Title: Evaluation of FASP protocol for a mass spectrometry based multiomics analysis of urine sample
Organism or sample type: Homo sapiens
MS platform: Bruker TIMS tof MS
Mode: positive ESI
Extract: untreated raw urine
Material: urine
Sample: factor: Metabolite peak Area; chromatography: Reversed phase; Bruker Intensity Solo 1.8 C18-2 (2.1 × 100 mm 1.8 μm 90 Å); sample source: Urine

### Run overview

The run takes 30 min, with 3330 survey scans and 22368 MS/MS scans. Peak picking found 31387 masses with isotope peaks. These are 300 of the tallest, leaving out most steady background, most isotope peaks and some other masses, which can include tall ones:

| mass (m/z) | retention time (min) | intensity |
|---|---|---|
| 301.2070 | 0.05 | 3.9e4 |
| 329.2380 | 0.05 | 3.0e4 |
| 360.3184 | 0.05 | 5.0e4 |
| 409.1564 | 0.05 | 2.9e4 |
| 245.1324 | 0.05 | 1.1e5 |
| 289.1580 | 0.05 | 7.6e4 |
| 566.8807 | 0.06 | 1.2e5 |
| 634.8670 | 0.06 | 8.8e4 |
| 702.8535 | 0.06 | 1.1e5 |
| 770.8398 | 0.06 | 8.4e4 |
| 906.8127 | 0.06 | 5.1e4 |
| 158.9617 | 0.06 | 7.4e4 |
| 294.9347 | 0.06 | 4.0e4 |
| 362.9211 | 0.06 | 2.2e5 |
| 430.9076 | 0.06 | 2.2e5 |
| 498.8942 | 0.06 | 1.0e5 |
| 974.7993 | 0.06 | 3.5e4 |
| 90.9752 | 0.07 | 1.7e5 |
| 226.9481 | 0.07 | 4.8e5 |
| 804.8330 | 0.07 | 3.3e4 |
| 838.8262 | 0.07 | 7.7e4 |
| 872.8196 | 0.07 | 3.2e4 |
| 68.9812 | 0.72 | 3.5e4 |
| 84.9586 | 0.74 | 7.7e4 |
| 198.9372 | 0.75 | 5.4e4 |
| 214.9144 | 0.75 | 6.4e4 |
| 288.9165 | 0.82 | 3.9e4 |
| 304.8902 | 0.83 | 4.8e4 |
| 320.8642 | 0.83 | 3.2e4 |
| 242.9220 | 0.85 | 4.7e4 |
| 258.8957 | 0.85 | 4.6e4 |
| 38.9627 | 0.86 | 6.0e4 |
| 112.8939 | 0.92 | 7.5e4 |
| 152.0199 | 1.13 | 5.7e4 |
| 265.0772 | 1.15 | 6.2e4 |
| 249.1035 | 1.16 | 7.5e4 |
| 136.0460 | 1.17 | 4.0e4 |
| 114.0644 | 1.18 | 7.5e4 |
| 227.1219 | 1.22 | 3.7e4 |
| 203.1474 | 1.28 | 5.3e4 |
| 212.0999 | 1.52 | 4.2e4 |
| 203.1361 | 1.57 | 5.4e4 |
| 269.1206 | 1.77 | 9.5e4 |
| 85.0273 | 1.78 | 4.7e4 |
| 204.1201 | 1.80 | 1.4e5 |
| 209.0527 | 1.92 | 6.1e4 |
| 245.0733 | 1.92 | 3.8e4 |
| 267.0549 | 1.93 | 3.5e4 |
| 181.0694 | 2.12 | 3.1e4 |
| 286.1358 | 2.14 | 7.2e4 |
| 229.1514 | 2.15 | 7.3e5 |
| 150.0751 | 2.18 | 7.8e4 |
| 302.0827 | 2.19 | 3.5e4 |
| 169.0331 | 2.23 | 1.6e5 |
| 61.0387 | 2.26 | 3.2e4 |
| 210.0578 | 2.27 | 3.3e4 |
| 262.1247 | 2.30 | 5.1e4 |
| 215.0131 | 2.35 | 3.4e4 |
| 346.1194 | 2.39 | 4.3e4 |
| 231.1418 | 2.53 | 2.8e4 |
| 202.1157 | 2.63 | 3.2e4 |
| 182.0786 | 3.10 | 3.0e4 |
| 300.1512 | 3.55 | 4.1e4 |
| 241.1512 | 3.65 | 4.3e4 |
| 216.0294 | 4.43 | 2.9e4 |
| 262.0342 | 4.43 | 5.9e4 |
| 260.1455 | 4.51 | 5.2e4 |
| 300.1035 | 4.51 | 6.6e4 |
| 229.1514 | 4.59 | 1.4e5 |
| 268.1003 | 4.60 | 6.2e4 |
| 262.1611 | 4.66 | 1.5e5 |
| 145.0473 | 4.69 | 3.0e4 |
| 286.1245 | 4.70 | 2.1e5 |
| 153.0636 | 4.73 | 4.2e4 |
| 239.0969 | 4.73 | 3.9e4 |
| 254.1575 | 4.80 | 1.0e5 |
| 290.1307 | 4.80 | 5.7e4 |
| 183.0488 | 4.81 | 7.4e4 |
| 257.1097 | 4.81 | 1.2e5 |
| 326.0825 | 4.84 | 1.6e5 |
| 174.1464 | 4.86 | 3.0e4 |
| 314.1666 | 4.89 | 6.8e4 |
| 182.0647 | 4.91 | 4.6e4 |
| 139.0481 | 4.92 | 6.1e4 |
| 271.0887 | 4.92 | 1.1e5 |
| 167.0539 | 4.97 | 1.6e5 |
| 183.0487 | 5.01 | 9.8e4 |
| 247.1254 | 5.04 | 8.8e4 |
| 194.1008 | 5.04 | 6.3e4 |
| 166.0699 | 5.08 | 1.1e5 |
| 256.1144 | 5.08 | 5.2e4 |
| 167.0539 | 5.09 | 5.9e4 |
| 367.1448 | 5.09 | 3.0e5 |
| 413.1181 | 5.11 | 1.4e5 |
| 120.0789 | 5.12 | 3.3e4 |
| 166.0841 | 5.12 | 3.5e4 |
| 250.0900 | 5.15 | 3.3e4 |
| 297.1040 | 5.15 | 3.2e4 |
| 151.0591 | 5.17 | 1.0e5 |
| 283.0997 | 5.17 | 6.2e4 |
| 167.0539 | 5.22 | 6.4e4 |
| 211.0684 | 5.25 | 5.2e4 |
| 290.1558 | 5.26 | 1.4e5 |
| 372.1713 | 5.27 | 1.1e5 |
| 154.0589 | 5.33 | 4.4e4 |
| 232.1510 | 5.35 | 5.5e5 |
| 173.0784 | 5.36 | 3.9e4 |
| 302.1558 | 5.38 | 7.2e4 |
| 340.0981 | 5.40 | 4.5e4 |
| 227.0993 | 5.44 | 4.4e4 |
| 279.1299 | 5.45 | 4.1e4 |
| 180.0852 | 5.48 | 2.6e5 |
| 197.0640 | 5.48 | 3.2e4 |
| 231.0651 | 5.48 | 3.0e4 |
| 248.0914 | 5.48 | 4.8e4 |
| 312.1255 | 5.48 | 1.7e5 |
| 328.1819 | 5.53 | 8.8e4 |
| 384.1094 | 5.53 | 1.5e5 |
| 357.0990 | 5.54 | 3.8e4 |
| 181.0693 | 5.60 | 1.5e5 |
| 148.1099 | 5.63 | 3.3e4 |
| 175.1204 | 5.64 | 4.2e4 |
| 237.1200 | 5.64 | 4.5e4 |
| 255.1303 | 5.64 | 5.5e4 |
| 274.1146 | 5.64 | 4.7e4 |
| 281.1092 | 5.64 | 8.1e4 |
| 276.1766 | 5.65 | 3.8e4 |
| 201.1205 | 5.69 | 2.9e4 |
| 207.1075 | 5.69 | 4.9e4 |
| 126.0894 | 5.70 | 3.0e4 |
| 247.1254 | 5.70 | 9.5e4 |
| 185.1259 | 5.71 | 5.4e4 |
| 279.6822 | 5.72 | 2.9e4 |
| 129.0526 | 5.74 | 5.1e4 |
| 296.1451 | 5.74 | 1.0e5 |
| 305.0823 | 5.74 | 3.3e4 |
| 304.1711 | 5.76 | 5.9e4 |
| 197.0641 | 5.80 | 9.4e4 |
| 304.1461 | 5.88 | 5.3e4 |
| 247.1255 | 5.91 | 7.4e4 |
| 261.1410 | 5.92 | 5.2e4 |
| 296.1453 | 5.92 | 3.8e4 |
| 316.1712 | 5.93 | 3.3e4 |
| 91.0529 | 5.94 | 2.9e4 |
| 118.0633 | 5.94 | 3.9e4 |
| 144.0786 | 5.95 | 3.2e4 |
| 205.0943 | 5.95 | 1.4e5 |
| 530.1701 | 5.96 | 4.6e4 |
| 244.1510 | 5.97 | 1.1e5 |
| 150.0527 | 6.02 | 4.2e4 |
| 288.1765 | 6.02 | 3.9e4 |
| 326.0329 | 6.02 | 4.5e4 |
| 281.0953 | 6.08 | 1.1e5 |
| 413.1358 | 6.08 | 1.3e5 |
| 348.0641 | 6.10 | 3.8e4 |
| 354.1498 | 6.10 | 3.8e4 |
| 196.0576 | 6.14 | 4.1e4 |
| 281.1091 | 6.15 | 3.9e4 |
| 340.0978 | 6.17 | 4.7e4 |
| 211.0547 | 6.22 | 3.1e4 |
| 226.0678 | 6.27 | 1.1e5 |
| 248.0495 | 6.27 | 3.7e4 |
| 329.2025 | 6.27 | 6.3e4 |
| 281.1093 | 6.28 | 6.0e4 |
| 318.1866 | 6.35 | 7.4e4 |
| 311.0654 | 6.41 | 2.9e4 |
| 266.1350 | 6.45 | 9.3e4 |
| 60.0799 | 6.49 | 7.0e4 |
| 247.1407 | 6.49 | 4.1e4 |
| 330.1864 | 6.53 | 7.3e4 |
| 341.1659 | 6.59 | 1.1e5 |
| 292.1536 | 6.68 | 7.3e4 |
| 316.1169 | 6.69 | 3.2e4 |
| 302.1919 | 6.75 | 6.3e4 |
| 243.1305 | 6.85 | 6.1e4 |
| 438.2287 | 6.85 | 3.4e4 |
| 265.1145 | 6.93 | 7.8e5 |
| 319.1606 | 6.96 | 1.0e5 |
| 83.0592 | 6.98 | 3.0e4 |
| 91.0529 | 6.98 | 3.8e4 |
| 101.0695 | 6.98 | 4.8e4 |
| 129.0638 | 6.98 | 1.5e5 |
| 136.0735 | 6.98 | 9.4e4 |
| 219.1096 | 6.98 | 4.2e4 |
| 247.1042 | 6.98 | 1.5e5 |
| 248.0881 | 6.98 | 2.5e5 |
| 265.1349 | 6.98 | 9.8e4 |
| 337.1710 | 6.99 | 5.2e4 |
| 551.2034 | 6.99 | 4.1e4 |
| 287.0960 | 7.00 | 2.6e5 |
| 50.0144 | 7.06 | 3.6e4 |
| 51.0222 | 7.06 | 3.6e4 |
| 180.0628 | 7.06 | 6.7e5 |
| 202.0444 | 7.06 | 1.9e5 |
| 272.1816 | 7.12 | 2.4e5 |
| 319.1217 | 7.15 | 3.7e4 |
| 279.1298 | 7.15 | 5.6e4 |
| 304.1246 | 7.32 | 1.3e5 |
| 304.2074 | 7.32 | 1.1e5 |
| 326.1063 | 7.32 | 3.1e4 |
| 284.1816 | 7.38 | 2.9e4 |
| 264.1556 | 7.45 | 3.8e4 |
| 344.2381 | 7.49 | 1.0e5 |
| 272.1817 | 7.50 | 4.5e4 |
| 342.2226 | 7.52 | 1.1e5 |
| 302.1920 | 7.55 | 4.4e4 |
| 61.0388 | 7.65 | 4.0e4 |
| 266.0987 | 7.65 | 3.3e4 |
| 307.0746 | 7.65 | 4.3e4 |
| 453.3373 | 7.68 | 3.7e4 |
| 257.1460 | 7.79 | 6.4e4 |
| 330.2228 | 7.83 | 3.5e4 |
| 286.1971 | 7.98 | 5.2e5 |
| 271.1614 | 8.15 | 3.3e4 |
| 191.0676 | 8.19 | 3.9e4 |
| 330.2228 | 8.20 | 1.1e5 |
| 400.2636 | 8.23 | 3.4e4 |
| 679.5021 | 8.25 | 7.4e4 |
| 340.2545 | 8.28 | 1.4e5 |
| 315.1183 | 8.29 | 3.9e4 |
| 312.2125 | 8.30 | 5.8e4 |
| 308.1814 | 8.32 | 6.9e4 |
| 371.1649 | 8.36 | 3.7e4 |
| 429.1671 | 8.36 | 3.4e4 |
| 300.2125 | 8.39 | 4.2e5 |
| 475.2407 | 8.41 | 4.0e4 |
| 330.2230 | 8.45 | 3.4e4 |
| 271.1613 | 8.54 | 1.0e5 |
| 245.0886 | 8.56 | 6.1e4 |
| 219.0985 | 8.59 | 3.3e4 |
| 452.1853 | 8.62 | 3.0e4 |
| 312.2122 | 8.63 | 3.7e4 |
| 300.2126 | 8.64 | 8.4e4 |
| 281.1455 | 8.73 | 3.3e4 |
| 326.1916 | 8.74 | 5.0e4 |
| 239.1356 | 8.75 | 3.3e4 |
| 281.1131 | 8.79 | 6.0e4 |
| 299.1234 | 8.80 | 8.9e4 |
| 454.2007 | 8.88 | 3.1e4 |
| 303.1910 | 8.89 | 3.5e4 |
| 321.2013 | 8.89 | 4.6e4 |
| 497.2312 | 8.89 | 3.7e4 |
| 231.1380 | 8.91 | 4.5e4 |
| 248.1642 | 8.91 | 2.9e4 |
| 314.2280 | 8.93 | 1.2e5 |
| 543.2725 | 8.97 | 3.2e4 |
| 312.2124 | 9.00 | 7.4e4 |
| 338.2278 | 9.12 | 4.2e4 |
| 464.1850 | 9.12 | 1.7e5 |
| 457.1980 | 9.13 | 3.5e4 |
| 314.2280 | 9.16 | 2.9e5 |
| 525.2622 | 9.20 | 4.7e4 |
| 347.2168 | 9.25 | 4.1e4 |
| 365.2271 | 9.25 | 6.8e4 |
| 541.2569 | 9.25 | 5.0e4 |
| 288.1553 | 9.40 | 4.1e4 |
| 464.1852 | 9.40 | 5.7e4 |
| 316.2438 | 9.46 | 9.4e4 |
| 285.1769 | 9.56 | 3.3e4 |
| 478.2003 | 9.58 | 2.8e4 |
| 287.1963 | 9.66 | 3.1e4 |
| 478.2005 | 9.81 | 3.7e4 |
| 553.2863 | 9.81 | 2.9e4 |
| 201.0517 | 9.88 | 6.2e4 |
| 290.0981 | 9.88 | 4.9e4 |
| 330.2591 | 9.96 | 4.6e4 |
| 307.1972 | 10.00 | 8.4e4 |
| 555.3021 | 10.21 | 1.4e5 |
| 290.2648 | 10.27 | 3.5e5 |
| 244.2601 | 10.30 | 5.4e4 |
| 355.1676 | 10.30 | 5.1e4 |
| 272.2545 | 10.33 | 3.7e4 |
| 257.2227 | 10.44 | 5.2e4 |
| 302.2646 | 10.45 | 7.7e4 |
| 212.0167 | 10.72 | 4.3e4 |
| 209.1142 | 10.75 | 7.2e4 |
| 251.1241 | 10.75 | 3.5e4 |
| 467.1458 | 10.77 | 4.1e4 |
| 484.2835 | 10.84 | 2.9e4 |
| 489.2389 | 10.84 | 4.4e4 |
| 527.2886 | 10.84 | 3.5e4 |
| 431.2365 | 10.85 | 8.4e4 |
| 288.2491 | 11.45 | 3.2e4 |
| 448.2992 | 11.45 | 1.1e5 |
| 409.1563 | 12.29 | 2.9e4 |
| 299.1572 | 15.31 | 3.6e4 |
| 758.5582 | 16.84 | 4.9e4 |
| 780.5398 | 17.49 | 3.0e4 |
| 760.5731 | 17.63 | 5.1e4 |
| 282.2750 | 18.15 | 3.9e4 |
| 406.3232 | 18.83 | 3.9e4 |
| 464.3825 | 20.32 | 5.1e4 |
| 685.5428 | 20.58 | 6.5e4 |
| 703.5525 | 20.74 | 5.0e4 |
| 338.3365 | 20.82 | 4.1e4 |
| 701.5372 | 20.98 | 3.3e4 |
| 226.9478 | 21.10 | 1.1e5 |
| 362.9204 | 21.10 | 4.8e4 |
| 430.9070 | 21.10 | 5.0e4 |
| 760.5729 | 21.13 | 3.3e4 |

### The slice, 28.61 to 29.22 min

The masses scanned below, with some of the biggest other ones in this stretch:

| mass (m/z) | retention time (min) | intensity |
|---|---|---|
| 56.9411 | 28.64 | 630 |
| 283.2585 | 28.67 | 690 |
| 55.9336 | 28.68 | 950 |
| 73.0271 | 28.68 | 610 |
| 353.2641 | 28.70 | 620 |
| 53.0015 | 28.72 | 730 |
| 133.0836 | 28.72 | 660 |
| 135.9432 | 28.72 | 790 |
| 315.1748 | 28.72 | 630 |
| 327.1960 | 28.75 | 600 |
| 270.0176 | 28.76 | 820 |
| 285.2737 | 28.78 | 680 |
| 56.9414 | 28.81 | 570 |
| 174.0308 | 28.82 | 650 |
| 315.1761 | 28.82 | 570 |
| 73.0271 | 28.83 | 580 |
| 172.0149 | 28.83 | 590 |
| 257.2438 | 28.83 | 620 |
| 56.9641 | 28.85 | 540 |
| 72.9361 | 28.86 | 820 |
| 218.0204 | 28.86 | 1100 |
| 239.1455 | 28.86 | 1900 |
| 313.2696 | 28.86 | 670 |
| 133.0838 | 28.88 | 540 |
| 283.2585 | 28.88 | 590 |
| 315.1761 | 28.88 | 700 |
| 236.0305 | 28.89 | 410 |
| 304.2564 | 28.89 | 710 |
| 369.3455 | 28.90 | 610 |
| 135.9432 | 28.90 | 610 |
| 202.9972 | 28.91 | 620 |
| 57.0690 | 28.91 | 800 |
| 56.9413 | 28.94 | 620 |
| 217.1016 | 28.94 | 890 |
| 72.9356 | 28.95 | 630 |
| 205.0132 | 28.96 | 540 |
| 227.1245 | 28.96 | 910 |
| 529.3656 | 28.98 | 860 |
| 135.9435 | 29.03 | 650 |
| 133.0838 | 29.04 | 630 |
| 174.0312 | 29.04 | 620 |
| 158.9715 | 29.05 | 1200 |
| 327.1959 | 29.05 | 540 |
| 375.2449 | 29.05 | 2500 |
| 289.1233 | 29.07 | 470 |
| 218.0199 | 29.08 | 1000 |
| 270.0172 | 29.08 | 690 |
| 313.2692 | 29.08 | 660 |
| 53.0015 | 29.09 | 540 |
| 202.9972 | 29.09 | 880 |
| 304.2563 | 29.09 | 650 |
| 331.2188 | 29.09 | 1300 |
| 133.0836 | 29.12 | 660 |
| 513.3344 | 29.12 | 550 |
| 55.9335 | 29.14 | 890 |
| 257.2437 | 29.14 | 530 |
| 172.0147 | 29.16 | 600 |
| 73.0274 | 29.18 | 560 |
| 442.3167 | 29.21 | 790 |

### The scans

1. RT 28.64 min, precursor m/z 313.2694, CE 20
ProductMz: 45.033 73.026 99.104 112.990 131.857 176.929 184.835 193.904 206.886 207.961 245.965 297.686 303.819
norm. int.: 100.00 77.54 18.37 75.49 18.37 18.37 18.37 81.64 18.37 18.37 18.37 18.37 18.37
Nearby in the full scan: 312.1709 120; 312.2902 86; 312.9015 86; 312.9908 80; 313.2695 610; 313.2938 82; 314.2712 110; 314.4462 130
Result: The ion is C19H37O3+. A better scan would help confirm this. Much of the strong signal is not assigned to this ion.

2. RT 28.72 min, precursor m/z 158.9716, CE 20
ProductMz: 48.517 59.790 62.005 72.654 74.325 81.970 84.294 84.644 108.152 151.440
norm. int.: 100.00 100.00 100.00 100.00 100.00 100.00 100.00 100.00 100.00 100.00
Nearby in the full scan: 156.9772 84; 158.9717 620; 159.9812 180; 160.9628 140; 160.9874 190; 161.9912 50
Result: Reads as inorganic or metal-containing ion. A better scan would help confirm this.

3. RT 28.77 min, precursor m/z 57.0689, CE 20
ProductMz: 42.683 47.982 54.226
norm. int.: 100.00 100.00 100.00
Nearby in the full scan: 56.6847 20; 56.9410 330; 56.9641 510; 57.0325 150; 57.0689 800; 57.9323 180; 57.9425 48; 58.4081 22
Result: Best ion formula, uncertain: C4H9+. Possibly formed in the source. The spectrum may be mixed.

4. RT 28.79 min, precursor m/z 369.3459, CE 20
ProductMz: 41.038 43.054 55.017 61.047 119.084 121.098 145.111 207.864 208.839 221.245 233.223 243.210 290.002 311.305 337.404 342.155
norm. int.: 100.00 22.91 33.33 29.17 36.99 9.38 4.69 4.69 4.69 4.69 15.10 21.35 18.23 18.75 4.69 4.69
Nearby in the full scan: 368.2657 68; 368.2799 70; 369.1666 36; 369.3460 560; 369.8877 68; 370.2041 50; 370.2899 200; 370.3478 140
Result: Small ions: 55.017 C3H3O+, 43.054 C3H7+, 41.038 C3H5+. Tentative formulas, best first: C22H45N2O2+ 0.69. The first would be C22H44N2O2 as [M+H]+. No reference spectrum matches.

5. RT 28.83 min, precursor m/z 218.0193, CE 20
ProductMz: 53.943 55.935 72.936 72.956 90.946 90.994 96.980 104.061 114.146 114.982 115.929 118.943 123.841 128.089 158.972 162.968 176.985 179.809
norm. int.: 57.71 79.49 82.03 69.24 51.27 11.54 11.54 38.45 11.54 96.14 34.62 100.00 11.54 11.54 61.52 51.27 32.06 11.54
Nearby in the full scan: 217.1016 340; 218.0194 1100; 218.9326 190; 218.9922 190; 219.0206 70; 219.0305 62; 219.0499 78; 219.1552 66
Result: Reads as inorganic or metal-containing ion.

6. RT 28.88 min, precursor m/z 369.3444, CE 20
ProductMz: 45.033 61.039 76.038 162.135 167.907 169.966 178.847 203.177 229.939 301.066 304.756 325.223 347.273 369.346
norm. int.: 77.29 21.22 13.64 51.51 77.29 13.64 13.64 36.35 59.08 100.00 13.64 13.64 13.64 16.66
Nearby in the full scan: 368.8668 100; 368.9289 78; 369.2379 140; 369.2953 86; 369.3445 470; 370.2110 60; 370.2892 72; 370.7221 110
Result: Small ions: 76.038 C2H6NO2+, 45.033 C2H5O+. No confident formula. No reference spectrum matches.

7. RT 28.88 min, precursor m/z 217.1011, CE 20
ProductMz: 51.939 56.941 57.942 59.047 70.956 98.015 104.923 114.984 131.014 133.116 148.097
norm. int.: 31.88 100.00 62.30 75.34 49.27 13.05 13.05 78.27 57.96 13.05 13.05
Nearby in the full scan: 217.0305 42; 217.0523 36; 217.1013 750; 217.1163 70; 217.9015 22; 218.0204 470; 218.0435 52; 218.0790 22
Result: Reads as inorganic or metal-containing ion. A better scan would help confirm this.

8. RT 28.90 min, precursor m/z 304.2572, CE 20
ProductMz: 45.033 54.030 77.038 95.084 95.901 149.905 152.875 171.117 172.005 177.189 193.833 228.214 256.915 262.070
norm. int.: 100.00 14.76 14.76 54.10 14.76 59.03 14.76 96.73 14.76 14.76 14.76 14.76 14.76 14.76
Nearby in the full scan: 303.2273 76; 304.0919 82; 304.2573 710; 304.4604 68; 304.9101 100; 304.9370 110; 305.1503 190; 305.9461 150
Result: Best ion formula, uncertain: C18H35NNaO+. This ion alone may not settle the call. Much of the strong signal is not assigned to this ion.

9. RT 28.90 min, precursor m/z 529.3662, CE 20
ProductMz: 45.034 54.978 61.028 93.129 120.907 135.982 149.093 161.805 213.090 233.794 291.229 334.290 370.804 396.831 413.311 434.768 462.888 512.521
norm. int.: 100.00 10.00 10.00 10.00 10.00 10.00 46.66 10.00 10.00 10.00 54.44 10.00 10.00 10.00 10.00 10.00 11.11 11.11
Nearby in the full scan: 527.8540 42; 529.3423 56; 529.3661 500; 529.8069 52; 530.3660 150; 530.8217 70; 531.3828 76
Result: Small ions: 61.028 C2H5O2+, 45.034 C2H5O+. No confident formula. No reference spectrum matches.

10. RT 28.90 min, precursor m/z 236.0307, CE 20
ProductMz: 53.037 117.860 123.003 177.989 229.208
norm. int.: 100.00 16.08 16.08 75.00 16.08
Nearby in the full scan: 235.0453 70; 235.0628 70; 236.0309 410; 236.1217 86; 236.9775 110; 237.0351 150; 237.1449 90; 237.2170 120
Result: No confident formula. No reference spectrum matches.

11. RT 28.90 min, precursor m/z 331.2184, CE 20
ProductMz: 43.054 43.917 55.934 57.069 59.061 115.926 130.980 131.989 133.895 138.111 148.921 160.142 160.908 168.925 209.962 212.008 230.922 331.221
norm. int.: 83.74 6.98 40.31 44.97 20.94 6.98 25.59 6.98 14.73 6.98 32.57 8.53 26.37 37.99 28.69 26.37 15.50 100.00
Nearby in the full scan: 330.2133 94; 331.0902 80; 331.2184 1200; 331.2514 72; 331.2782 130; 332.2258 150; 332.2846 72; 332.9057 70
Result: Small ions: 59.061 C2H7N2+, 57.069 C4H9+, 43.054 C3H7+. No confident formula. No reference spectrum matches.

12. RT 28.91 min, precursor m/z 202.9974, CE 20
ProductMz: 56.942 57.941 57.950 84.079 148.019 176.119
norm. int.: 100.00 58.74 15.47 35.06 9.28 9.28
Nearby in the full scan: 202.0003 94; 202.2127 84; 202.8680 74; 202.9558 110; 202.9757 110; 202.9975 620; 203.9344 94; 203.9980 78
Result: Reads as inorganic or metal-containing ion.

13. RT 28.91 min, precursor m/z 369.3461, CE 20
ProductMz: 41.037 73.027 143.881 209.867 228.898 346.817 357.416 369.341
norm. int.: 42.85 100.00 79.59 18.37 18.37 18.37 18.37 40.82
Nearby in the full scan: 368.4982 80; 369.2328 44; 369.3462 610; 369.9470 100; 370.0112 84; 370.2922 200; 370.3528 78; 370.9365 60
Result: Small ions: 73.027 C3H5O2+, 41.037 C3H5+. No confident formula. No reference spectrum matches.

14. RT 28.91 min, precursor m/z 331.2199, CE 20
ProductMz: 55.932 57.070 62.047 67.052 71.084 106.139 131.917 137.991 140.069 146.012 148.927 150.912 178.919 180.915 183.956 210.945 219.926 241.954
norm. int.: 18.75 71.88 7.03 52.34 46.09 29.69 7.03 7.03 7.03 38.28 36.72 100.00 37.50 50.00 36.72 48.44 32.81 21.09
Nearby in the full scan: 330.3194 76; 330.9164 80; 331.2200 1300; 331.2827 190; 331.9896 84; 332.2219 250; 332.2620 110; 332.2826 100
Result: Best ion formula, uncertain: C16H31N2O5+. This spectrum alone may not be enough to confirm it. Much of the strong signal is not assigned to this ion.

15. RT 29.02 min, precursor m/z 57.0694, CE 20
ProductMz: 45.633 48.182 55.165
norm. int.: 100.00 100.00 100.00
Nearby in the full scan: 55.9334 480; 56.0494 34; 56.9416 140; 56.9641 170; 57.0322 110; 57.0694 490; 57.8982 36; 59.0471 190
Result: Best ion formula, uncertain: C4H9+. Possibly formed in the source. Much of the strong signal is not assigned to this ion.

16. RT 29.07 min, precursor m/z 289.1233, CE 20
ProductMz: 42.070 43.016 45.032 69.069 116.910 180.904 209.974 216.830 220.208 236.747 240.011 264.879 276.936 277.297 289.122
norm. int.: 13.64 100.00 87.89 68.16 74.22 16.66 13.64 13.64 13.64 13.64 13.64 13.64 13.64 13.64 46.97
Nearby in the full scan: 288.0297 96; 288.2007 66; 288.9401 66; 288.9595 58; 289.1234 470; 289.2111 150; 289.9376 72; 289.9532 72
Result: Small ions: 69.069 C5H9+, 45.032 C2H5O+, 43.016 C2H3O+. No confident formula. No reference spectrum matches.

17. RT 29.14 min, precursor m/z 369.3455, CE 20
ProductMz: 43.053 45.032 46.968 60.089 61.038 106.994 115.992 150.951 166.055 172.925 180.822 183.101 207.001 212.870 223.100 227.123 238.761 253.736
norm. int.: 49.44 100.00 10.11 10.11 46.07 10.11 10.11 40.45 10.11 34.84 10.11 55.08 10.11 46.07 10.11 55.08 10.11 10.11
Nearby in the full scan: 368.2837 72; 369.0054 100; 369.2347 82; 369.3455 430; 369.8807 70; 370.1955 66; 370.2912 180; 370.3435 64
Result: Small ions: 45.032 C2H5O+, 43.053 C3H7+. No confident formula. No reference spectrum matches.

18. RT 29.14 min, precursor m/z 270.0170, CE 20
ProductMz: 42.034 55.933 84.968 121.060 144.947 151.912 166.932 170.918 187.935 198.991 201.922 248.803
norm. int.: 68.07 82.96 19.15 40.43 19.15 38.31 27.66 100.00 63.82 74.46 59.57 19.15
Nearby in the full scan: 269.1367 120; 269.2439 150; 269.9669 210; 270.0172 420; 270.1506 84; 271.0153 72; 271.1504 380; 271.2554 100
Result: Reads as inorganic or metal-containing ion. The spectrum may be mixed.

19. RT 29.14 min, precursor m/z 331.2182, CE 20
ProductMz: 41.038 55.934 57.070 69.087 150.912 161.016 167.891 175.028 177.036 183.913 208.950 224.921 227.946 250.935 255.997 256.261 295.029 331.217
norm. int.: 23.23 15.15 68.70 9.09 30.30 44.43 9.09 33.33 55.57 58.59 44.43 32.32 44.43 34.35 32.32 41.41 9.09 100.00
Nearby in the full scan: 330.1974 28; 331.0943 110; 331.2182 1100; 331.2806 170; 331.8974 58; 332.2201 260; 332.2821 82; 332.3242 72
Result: Small ions: 57.070 C4H9+, 41.038 C3H5+. No confident formula. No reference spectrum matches.

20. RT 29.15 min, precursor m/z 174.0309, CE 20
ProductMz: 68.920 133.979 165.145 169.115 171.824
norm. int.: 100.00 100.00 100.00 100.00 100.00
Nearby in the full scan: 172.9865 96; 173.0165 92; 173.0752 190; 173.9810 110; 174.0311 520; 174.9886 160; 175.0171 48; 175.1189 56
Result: Reads as inorganic or metal-containing ion.

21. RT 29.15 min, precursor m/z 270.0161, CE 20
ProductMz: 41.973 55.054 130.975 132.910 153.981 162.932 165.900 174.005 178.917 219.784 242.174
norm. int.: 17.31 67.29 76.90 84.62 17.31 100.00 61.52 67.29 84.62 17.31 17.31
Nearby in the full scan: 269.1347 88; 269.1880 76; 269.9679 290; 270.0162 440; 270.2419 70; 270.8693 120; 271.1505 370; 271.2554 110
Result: Reads as inorganic or metal-containing ion. The spectrum may be mixed.

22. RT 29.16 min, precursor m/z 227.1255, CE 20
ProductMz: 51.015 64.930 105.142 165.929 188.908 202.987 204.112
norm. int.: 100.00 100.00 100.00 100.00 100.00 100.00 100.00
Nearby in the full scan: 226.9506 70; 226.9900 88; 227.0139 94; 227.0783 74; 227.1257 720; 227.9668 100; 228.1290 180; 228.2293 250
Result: Best ion formula, uncertain: C12H19O4+. A better scan would help confirm this. Much of the strong signal is not assigned to this ion.

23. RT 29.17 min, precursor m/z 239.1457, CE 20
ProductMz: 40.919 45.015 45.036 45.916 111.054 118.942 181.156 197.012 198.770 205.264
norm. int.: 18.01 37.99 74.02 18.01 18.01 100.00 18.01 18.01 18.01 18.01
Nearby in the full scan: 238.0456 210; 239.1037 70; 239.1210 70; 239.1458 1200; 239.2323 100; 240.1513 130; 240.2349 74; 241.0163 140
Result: The ion is C10H23O6+. A better scan would help confirm this. Much of the strong signal is not assigned to this ion.

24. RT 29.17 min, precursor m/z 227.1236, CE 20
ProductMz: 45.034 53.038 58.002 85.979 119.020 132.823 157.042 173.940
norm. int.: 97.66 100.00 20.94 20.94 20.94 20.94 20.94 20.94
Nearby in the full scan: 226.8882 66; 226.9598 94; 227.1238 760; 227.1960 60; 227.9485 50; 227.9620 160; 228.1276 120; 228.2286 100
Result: Best ion formula, uncertain: C12H19O4+. A better scan would help confirm this.
Ranked candidates for C12H18O4 [M+H]+: 0.20 Dibutyl squarate, CCCCOc1c(OCCCC)c(=O)c1=O; 0.03 CCCCOC(=O)C1=CC(=O)CC(C)(C)O1; 0.77 not listed

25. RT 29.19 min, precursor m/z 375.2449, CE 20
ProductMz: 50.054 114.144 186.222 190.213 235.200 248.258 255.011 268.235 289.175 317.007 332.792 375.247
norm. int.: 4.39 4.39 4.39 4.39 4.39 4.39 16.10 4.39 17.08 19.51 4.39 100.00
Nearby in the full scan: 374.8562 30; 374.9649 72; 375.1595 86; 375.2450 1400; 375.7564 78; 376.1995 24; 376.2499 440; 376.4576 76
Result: Best ion formula, uncertain: C21H36NaO4+. This ion alone may not settle the call.

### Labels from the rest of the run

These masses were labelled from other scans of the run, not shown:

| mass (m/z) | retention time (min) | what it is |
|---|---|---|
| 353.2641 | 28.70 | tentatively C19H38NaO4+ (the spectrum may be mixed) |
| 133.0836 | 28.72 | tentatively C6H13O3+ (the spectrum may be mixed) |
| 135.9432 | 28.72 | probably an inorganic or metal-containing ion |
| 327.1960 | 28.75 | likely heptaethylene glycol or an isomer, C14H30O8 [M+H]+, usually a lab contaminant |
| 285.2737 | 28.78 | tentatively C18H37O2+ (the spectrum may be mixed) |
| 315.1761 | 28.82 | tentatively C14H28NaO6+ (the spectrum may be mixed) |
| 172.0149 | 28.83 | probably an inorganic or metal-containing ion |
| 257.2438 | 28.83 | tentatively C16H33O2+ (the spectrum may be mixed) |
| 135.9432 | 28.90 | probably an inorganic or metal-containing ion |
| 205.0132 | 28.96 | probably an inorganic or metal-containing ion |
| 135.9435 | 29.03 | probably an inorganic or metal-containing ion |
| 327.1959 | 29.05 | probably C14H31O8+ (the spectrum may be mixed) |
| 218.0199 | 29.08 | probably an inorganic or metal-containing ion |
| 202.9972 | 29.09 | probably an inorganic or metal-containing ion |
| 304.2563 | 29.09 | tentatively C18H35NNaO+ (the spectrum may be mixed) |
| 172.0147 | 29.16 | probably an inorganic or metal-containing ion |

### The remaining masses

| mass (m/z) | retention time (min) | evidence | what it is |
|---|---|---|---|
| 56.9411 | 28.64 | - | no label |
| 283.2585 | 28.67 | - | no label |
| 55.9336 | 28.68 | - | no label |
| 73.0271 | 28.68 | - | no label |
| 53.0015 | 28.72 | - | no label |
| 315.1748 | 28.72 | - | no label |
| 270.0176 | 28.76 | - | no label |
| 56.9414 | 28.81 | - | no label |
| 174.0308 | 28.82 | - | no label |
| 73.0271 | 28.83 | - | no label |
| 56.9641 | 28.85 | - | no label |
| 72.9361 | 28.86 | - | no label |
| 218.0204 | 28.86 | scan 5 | probably an inorganic or metal-containing ion |
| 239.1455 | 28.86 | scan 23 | probably C10H23O6+ (the spectrum may be mixed) |
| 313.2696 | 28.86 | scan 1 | probably C19H37O3+ (the spectrum may be mixed) |
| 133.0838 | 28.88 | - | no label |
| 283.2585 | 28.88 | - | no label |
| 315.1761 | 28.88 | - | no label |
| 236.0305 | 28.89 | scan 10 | no label |
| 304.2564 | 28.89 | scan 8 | tentatively C18H35NNaO+ (the spectrum may be mixed) |
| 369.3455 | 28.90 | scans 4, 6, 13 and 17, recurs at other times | no label (perhaps background, or a peak's tail) |
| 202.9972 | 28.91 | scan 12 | probably an inorganic or metal-containing ion |
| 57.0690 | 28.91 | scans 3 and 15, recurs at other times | tentatively C4H9+ (the spectrum may be mixed) (perhaps background, or a peak's tail) |
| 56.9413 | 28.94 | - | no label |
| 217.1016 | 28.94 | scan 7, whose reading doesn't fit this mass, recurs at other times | no label (perhaps background, or a peak's tail) |
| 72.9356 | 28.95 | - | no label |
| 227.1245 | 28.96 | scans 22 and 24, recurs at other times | tentatively C12H19O4+ (the spectrum may be mixed) (perhaps background, or a peak's tail) |
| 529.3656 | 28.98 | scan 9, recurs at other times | no label (perhaps background, or a peak's tail) |
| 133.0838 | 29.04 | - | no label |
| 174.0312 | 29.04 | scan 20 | probably an inorganic or metal-containing ion |
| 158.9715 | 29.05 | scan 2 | probably an inorganic or metal-containing ion |
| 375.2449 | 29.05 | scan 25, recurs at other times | tentatively C21H36NaO4+ (perhaps background, or a peak's tail) |
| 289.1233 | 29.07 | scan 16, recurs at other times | no label (perhaps background, or a peak's tail) |
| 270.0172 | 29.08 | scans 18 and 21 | probably an inorganic or metal-containing ion |
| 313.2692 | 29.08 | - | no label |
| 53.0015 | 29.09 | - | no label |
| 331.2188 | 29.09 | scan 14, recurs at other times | tentatively C16H31N2O5+ (the spectrum may be mixed) (perhaps background, or a peak's tail) |
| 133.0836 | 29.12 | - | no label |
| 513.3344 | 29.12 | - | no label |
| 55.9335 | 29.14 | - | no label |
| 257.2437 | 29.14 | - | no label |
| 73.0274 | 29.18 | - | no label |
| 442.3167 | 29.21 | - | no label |